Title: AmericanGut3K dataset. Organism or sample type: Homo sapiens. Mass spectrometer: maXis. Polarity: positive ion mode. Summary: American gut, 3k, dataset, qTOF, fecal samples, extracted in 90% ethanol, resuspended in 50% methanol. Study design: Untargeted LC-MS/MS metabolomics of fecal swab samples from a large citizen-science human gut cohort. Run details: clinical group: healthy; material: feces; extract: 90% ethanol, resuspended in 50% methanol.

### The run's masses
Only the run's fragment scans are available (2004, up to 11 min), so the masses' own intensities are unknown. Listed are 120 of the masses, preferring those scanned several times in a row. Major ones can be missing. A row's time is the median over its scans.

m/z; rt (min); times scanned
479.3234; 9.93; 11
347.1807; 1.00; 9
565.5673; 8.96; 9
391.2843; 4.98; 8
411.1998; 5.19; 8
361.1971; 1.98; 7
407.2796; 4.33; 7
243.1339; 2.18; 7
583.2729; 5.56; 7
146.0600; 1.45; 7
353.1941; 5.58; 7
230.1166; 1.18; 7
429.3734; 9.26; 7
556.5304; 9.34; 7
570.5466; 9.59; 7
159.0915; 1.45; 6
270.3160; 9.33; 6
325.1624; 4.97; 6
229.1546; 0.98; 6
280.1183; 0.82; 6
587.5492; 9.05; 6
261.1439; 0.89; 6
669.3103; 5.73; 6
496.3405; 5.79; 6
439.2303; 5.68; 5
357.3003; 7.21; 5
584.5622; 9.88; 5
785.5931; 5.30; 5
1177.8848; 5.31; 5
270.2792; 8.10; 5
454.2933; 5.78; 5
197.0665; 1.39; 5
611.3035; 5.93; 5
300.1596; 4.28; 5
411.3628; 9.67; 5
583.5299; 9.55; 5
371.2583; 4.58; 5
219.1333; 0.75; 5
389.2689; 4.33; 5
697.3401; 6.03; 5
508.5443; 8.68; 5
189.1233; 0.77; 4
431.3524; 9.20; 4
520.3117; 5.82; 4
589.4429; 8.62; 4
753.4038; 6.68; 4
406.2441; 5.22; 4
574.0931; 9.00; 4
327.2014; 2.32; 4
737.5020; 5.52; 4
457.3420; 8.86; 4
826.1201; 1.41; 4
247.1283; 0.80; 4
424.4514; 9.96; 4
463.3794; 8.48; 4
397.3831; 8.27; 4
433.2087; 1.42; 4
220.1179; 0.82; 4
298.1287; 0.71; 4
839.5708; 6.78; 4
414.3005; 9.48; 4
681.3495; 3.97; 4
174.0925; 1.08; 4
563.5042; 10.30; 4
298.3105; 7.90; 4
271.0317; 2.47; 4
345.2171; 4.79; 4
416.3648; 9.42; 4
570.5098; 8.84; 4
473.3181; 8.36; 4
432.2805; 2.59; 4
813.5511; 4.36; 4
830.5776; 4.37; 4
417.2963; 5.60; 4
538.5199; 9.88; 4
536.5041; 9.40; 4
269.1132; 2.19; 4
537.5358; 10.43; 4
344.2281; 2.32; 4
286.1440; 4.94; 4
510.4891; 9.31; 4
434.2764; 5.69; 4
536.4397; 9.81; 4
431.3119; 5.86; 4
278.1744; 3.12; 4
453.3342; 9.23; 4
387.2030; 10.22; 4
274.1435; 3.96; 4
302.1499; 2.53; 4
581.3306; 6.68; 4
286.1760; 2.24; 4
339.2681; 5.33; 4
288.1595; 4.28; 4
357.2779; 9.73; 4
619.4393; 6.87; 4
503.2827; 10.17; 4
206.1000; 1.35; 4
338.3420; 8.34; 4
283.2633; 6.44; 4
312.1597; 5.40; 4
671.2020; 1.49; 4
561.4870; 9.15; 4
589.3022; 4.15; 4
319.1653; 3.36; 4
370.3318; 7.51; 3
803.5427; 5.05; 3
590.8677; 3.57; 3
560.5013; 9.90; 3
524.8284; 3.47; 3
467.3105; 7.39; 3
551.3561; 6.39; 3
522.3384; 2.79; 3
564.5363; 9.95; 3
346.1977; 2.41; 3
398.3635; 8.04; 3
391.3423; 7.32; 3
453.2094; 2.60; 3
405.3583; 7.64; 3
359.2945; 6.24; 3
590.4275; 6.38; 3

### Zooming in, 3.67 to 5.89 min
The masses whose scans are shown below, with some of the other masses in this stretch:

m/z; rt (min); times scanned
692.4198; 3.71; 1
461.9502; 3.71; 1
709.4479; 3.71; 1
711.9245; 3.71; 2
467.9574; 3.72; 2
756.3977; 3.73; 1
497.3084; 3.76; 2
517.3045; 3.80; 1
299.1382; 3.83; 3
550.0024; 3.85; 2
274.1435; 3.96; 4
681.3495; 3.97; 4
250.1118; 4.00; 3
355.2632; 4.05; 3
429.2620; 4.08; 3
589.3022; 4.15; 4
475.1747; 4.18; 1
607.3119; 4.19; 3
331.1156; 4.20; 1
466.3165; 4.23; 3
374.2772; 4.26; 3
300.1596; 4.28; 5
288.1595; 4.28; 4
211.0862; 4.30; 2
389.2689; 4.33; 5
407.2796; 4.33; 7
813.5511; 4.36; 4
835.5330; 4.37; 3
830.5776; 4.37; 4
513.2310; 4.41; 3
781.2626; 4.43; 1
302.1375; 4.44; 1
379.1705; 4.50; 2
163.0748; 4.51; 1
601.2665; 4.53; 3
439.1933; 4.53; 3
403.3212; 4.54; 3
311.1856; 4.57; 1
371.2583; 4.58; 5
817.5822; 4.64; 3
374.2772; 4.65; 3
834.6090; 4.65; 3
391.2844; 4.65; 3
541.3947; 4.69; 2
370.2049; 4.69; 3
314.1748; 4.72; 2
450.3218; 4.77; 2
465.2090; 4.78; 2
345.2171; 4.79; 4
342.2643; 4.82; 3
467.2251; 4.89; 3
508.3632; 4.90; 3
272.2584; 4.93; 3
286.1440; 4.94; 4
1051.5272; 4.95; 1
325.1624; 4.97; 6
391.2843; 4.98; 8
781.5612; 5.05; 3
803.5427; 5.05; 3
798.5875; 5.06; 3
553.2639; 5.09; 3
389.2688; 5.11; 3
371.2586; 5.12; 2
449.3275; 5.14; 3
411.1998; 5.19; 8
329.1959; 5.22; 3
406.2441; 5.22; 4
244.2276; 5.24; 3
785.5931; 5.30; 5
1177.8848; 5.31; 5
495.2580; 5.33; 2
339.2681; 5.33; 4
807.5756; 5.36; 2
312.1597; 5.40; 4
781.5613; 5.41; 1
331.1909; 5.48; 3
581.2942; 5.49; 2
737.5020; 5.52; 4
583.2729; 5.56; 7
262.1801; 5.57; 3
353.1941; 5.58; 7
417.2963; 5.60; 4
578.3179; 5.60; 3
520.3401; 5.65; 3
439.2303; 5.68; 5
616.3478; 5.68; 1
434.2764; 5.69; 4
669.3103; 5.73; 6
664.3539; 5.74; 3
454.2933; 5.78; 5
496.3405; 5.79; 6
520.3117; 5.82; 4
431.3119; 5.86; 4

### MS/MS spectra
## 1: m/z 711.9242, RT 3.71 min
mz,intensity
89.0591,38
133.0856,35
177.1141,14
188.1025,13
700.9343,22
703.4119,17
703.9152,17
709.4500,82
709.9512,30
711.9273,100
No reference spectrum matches. No confident formula. Low-mass fragments fit 133.0856 C6H13O3+, 89.0591 C4H9O2+. Commonly read as 133.0856 (polyethylene glycol unit), 89.0591 (polyethylene glycol unit), though other structures fit.

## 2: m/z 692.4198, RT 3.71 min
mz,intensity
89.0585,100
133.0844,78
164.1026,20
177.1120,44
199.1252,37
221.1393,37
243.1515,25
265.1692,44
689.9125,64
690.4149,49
Ion formula probably C34H62NO13+. A better scan would help confirm this.

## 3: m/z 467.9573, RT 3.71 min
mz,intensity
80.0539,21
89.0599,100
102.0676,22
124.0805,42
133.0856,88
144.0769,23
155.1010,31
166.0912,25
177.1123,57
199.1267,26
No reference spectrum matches. No confident formula. Low-mass fragments fit 133.0856 C6H13O3+, 89.0599 C4H9O2+. Commonly read as 133.0856 (polyethylene glycol unit), 89.0599 (polyethylene glycol unit), though other structures fit.

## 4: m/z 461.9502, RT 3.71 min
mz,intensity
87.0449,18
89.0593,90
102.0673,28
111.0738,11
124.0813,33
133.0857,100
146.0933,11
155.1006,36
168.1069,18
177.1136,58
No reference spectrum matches. No confident formula. Low-mass fragments fit 133.0857 C6H13O3+, 89.0593 C4H9O2+. Commonly read as 133.0857 (polyethylene glycol unit), 89.0593 (polyethylene glycol unit), though other structures fit.

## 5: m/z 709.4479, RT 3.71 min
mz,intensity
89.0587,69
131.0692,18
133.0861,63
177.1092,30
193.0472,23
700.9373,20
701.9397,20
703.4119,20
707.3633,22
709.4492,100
Ion formula probably C34H65N2O13+. Another ion of the same compound would help confirm this.

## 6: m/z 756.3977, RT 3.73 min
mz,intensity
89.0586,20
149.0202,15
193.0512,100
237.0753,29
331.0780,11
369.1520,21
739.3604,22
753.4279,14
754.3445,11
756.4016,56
Ion formula probably C34H62NO17+. A better scan would help confirm this. (p = 0.51).
Fragment ions: 89.0586 C4H9O2+; 193.0512 C13H7NO+•; 237.0753 C12H13O5+; 369.1520 C18H25O8+; 756.4016 C34H62NO17+ (precursor)

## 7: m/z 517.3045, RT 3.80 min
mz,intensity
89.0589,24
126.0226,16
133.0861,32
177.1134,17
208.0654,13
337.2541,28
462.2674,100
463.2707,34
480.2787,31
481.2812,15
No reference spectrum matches. No confident formula. Low-mass fragments fit 133.0861 C6H13O3+, 89.0589 C4H9O2+. Commonly read as 133.0861 (polyethylene glycol unit), 89.0589 (polyethylene glycol unit), though other structures fit.

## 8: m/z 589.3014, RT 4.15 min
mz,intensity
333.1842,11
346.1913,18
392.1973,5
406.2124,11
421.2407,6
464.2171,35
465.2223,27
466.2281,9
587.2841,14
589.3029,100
Likely formula C33H40N4O6 ([M+H]+, ion C33H41N4O6+). (p = 0.96). Class: Tetrapyrroles and derivatives.
Chance of each structure for C33H40N4O6 [M+H]+: CC=C1C(=Cc2[nH]c(C=C3N=C(CC4NC(=O)C(CC)=C4C)C(C)=C3CCC(=O)O)c(CCC(=O)O)c2C)NC(=O)C1C (in silico) 0.11; something else 0.89
Fragment ions: 333.1842 C23H25O2+; 464.2171 C26H30N3O5+; 589.3029 C33H41N4O6+ (precursor)

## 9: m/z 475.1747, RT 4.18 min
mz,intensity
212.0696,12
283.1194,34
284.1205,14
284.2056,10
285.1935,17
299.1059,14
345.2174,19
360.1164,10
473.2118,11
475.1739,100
Ion formula probably C21H27N6O5S+. (p = 0.58).
Chance of each structure for C21H26N6O5S [M+H]+: CCCc1nc(C)c2c(=O)[nH]c(-c3cc(S(=O)(=O)N4CCNC(=O)C4)ccc3OCC)nn12 0.39; something else 0.61
Fragment ions: 360.1164 C15H16N6O5+•; 475.1739 C21H27N6O5S+ (precursor)

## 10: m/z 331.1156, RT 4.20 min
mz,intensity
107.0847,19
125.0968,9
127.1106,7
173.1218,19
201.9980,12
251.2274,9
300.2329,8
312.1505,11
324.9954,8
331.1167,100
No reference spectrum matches. No confident formula. Low-mass fragments fit 107.0847 C8H11+.

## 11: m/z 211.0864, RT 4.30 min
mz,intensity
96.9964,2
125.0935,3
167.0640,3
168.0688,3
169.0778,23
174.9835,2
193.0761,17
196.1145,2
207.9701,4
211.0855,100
Ion formula probably C13H11N2O+. The call may need more than this one scan.

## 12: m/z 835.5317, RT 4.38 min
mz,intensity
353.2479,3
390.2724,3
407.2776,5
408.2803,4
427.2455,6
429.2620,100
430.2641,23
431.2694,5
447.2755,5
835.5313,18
The ion is C48H76NaO10+. (p = 0.97). Class: Steroids and steroid derivatives.
Fragment ions: 407.2776 C24H39O5+; 429.2620 C26H37O5+; 835.5313 C48H76NaO10+ (precursor)

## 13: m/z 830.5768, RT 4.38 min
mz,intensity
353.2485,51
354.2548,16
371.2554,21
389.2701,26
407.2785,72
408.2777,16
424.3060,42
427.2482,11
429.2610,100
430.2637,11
[2M+NH4]+ of C24H38O5; best candidate, uncertain: 3-alpha-7-beta-12-keto, CC(CCC(=O)O)C1CCC2C3C(O)CC4CC(O)CCC4(C)C3CC(=O)C12C. (p = 0.54). Class: Steroids and steroid derivatives. Another ion of the same compound would help confirm this.
Fragment ions: 371.2554 C24H35O3+; 389.2701 C27H35NO+•; 407.2785 C24H39O5+; 424.3060 C24H42NO5+; 427.2482 C26H35O5+; 429.2610 C26H37O5+

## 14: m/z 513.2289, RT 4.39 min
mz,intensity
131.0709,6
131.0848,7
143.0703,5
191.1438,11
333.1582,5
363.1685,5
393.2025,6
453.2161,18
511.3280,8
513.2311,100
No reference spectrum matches. No confident formula. Low-mass fragments fit 143.0703 C7H11O3+, 131.0848 C10H11+.

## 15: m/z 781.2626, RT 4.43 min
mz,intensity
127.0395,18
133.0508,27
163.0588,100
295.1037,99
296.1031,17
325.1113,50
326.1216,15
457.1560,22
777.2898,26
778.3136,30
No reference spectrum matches. No confident formula. Neutral losses: C12H20O10 to 457.1560.

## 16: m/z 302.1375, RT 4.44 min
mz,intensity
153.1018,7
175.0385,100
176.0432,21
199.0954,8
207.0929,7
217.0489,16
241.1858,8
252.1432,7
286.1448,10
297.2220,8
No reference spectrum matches. Candidate ion formulas, none certain: C17H20NO4+, score 0.22. Low-mass fragments fit 153.1018 C8H13N2O+.

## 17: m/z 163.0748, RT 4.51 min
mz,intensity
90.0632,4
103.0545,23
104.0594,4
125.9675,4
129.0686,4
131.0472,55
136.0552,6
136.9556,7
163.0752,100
Ion formula probably C10H11O2+.

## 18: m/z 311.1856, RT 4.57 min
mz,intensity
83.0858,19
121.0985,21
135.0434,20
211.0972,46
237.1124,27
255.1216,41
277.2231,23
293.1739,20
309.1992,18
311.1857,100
Ion formula probably C17H27O5+. A better scan would help confirm this.

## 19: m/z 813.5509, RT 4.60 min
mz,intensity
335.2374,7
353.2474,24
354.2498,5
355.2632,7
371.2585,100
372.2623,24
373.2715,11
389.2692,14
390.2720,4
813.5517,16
This mass peaks at the same time as that of scan 13, and together they fit one molecule, C24H38O5, as [2M+NH4]+ there and [2M+H]+ here. The ion is then C48H77O10+.

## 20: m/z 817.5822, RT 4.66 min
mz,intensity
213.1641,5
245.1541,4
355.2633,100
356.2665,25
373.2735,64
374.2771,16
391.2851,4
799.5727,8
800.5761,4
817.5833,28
The ion is C48H81O10+. (p = 1.00). Class: Steroids and steroid derivatives.
Fragment ions: 213.1641 C16H21+; 355.2633 C24H35O2+; 373.2735 C24H37O3+; 817.5833 C48H81O10+ (precursor)

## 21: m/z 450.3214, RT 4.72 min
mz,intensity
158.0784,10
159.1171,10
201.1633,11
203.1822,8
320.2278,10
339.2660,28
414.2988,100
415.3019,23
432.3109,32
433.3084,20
Tentative: Glycoursodeoxycholic acid (C26H43NO5, [M+H]+), CC(CCC(=O)NCC(=O)O)C1CCC2C3C(O)CC4CC(O)CCC4(C)C3CCC12C, or a close isomer. Could also be Glycohyodeoxycholic acid (CC(CCC(=O)NCC(=O)O)C1CCC2C3CC(O)C4CC(O)CCC4(C)C3CCC12C).
Fragment ions: 201.1633 C15H21+; 339.2660 C24H35O+; 414.2988 C26H40NO3+ loss of 2 H2O; 432.3109 C26H42NO4+ loss of H2O

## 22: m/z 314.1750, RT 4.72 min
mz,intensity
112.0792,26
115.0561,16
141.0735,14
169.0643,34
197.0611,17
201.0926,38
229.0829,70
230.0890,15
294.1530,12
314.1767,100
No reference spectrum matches. No confident formula.

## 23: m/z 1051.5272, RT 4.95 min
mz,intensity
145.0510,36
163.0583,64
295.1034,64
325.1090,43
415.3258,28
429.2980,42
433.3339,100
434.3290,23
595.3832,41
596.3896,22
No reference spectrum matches. No confident formula.

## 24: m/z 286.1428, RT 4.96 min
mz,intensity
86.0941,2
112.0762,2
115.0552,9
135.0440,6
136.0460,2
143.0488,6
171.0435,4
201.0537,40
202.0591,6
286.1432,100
The ion is C17H20NO3+. (p = 1.00). Class: Benzodioxoles.
Fragment ions: 112.0762 C6H10NO+; 135.0440 C8H7O2+; 143.0488 C10H7O+; 171.0435 C11H7O2+; 201.0537 C12H9O3+ loss of C5H11N; 286.1432 C17H20NO3+ (precursor)

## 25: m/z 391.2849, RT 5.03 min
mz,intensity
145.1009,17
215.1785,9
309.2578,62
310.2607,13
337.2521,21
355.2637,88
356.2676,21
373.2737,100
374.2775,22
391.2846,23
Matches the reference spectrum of 12-Ketolithocholic acid. Formula C24H38O4, ion [M+H]+, structure C(=O)(O)CCC(C)C1CCC2C3CCC4CC(O)CCC4(C)C3CC(=O)C12C. Compound class: Lipids and lipid-like molecules > Steroids and steroid derivatives.
Fragment ions: 145.1009 C11H13+; 215.1785 C16H23+; 309.2578 C23H33+; 337.2521 C24H33O+ loss of 3 H2O; 373.2737 C24H37O3+ loss of H2O; 391.2846 C24H39O4+ (precursor)

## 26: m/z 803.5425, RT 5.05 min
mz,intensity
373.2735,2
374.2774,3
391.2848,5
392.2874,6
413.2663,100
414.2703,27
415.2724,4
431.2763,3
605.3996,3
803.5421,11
Comes out with scan 25, and the two masses fit one molecule, C24H38O4, as [M+H]+ there and [2M+Na]+ here. That would make the ion C48H76NaO8+.

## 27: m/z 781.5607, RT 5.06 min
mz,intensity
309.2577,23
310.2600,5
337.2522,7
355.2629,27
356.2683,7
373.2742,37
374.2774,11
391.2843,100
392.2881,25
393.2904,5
Comes out with scan 25, and together they fit one molecule, C24H38O4, as [M+H]+ there and [2M+H]+ here. That would make the ion C48H77O8+.
Fragment ions: 309.2577 C23H33+; 337.2522 C24H33O+; 355.2629 C24H35O2+; 391.2843 C24H39O4+

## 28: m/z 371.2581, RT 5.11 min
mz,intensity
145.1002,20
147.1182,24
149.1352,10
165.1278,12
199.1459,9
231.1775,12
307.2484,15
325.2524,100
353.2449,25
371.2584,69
The ion is C24H35O3+. (p = 0.99).
Fragment ions: 145.1002 C11H13+; 165.1278 C11H17O+; 325.2524 C23H33O+ loss of CH2O2; 353.2449 C24H33O2+ loss of H2O; 371.2584 C24H35O3+ (precursor)

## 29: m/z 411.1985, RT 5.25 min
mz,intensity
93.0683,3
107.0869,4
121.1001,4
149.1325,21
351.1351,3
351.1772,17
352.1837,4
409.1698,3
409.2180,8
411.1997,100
Likely formula C19H32O8 ([M+Na]+, ion C19H32NaO8+). (p = 0.95). Class: Carboxylic acids and derivatives.
Fragment ions: 121.1001 C9H13+; 149.1325 C11H17+; 351.1772 C17H28NaO6+ loss of C2H4O2; 411.1997 C19H32NaO8+ (precursor)

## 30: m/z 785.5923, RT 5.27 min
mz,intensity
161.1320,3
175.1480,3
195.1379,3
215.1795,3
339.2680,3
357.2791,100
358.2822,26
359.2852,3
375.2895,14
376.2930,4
The ion is C48H81O8+. (p = 1.00). Class: Steroids and steroid derivatives.
Fragment ions: 357.2791 C24H37O2+; 375.2895 C24H39O3+

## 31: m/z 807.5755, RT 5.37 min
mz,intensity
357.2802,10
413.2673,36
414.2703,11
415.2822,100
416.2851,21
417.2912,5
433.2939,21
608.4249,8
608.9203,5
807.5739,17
The ion is C48H80NaO8+. (p = 1.00). Class: Steroids and steroid derivatives.
Fragment ions: 413.2673 C26H37O4+; 433.2939 C26H41O5+; 807.5739 C48H80NaO8+ (precursor)

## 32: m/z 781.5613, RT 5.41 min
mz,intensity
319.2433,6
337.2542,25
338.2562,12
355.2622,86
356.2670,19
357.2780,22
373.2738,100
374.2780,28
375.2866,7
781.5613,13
The ion is C48H77O8+. (p = 1.00). Class: Steroids and steroid derivatives.
Fragment ions: 355.2622 C24H35O2+; 357.2780 C24H37O2+; 373.2738 C24H37O3+; 375.2866 C24H39O3+; 781.5613 C48H77O8+ (precursor)

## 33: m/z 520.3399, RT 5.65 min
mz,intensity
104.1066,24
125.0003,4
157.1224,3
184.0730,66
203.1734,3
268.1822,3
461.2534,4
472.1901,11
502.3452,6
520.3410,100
[M+H]+ of LPC 18:2, C26H50NO7P (rule-based lipid annotation).
Fragment ions: 104.1066 C5H14NO+; 125.0003 C2H6O4P+; 157.1224 C9H17O2+; 184.0730 C5H15NO4P+; 520.3410 C26H51NO7P+ (precursor)

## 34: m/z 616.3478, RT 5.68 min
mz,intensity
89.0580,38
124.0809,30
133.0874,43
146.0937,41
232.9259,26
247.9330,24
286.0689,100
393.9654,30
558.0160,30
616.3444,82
Ion formula probably C27H55NO12P+. A better scan would help confirm this.

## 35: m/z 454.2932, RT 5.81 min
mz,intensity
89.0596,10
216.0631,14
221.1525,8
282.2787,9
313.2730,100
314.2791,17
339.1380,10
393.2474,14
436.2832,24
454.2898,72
lysophosphatidylethanolamine; LPE 16:0; C21H44NO7P; [M+H]+.
Fragment ions: 89.0596 C4H9O2+; 216.0631 C5H15NO6P+; 221.1525 C14H21O2+; 282.2787 C18H36NO+; 313.2730 C19H37O3+; 454.2898 C21H45NO7P+ (precursor)

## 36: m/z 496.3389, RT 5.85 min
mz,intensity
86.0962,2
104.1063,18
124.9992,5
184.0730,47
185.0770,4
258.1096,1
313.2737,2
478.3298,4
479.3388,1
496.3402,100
lysophosphatidylcholine; LPC 16:0; C24H50NO7P; [M+H]+. The spectrum gives chain length, not branching or attachment site.
Fragment ions: 104.1063 C5H14NO+; 124.9992 C2H6O4P+; 184.0730 C5H15NO4P+; 496.3402 C24H51NO7P+ (precursor)

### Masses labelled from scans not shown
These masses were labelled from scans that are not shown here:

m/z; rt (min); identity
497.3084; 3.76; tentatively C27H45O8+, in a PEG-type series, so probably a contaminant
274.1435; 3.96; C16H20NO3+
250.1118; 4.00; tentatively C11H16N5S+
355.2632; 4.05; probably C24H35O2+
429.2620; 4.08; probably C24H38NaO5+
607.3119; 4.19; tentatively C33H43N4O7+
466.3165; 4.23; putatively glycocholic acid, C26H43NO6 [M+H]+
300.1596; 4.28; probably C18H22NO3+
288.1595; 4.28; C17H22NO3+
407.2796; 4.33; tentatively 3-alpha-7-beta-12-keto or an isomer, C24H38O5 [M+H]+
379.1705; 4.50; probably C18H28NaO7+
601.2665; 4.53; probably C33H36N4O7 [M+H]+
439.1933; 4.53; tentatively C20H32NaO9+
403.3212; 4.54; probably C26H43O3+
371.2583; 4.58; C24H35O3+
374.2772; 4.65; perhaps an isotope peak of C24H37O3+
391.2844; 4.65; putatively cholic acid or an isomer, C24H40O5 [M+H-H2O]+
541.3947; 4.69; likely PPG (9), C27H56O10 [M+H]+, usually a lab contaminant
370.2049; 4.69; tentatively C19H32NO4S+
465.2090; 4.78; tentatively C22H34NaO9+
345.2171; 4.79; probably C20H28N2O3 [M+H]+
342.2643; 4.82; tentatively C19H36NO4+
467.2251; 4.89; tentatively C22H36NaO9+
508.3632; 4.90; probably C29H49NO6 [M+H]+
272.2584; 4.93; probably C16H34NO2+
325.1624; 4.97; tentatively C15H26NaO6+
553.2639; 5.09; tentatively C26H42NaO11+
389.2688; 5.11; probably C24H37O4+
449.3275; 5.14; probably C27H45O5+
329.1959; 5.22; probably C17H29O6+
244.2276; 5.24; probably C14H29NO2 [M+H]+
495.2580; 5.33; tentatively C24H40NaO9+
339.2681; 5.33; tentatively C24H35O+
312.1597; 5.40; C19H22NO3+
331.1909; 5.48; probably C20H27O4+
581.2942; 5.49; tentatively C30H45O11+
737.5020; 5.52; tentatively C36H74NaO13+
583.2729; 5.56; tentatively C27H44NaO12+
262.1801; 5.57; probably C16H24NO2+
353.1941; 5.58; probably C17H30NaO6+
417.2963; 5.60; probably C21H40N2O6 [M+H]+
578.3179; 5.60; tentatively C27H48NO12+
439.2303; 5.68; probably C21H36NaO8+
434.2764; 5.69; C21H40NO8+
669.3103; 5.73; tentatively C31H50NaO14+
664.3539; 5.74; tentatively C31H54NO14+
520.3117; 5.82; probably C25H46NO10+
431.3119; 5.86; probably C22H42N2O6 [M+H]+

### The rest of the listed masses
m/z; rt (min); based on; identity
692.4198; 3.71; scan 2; tentatively C34H62NO13+, in a PEG-type series, so probably a contaminant
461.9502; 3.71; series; likely an ethoxylated polymer, one of a series with steps of C2H4O
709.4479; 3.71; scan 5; tentatively C34H65N2O13+
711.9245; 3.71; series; likely an ethoxylated polymer, one of a series with steps of C2H4O
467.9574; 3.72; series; likely an ethoxylated polymer, one of a series with steps of C2H4O
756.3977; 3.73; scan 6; tentatively C34H62NO17+
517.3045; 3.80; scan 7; no label
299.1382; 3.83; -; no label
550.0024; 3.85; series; likely an ethoxylated polymer, one of a series with steps of C2H4O
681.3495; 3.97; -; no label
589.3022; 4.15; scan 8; probably C33H40N4O6 [M+H]+
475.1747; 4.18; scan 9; tentatively C21H27N6O5S+
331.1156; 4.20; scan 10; no label
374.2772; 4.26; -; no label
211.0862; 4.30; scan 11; tentatively C13H11N2O+
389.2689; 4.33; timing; probably [M+H-H2O]+ of the molecule that gives 407.2796 (tentatively 3-alpha-7-beta-12-keto or an isomer)
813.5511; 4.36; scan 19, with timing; probably [2M+H]+ of the molecule that gives 407.2796 (tentatively 3-alpha-7-beta-12-keto or an isomer)
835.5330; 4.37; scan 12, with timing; probably [2M+Na]+ of the molecule that gives 407.2796 (tentatively 3-alpha-7-beta-12-keto or an isomer)
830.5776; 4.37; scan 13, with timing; probably [2M+NH4]+ of the molecule that gives 407.2796 (tentatively 3-alpha-7-beta-12-keto or an isomer)
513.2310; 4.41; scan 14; no label
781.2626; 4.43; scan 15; no label
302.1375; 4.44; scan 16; no label
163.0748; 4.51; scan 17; tentatively C10H11O2+
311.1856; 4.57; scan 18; tentatively C17H27O5+
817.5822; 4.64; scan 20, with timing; probably [2M+H]+ of the molecule that gives 391.2844 (putatively cholic acid or an isomer)
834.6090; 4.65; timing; probably [2M+NH4]+ of the molecule that gives 391.2844 (putatively cholic acid or an isomer)
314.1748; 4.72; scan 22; no label
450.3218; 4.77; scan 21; tentatively Glycoursodeoxycholic acid or an isomer, C26H43NO5 [M+H]+
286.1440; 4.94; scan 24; C17H20NO3+
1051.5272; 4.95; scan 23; no label
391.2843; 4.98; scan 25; putatively 12-Ketolithocholic acid, C24H38O4 [M+H]+
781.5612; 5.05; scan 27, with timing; probably [2M+H]+ of the molecule that gives 391.2843 (putatively 12-Ketolithocholic acid)
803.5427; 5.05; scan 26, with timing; probably [2M+Na]+ of the molecule that gives 391.2843 (putatively 12-Ketolithocholic acid)
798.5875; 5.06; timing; probably [2M+NH4]+ of the molecule that gives 391.2843 (putatively 12-Ketolithocholic acid)
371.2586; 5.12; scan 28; C24H35O3+
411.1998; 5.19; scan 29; probably C19H32O8 [M+Na]+
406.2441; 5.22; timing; probably [M+NH4]+ of the molecule that gives 411.1998 (C19H32O8)
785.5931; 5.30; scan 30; C48H81O8+
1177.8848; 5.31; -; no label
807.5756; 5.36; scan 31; C48H80NaO8+
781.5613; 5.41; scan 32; C48H77O8+
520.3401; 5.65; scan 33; LPC 18:2, C26H50NO7P [M+H]+
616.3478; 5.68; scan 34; tentatively C27H55NO12P+
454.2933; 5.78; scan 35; LPE 16:0, C21H44NO7P [M+H]+
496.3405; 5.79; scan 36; LPC 16:0, C24H50NO7P [M+H]+

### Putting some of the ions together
- At 4.33 min, 5 masses probably come from one molecule, tentatively 3-alpha-7-beta-12-keto or an isomer (C24H38O5): 407.2796 [M+H]+, 389.2689 [M+H-H2O]+, 813.5511 [2M+H]+, 835.5330 [2M+Na]+ and 830.5776 [2M+NH4]+.
- At 4.65 min, 3 masses probably come from one molecule, putatively cholic acid or an isomer (C24H40O5): 391.2844 [M+H-H2O]+, 817.5822 [2M+H]+ and 834.6090 [2M+NH4]+.
- At 4.98 min, 4 masses probably come from one molecule, putatively 12-Ketolithocholic acid (C24H38O4): 391.2843 [M+H]+, 781.5612 [2M+H]+, 803.5427 [2M+Na]+ and 798.5875 [2M+NH4]+.
- At 5.19 min, 2 masses probably come from one molecule, C19H32O8: 411.1998 [M+Na]+ and 406.2441 [M+NH4]+.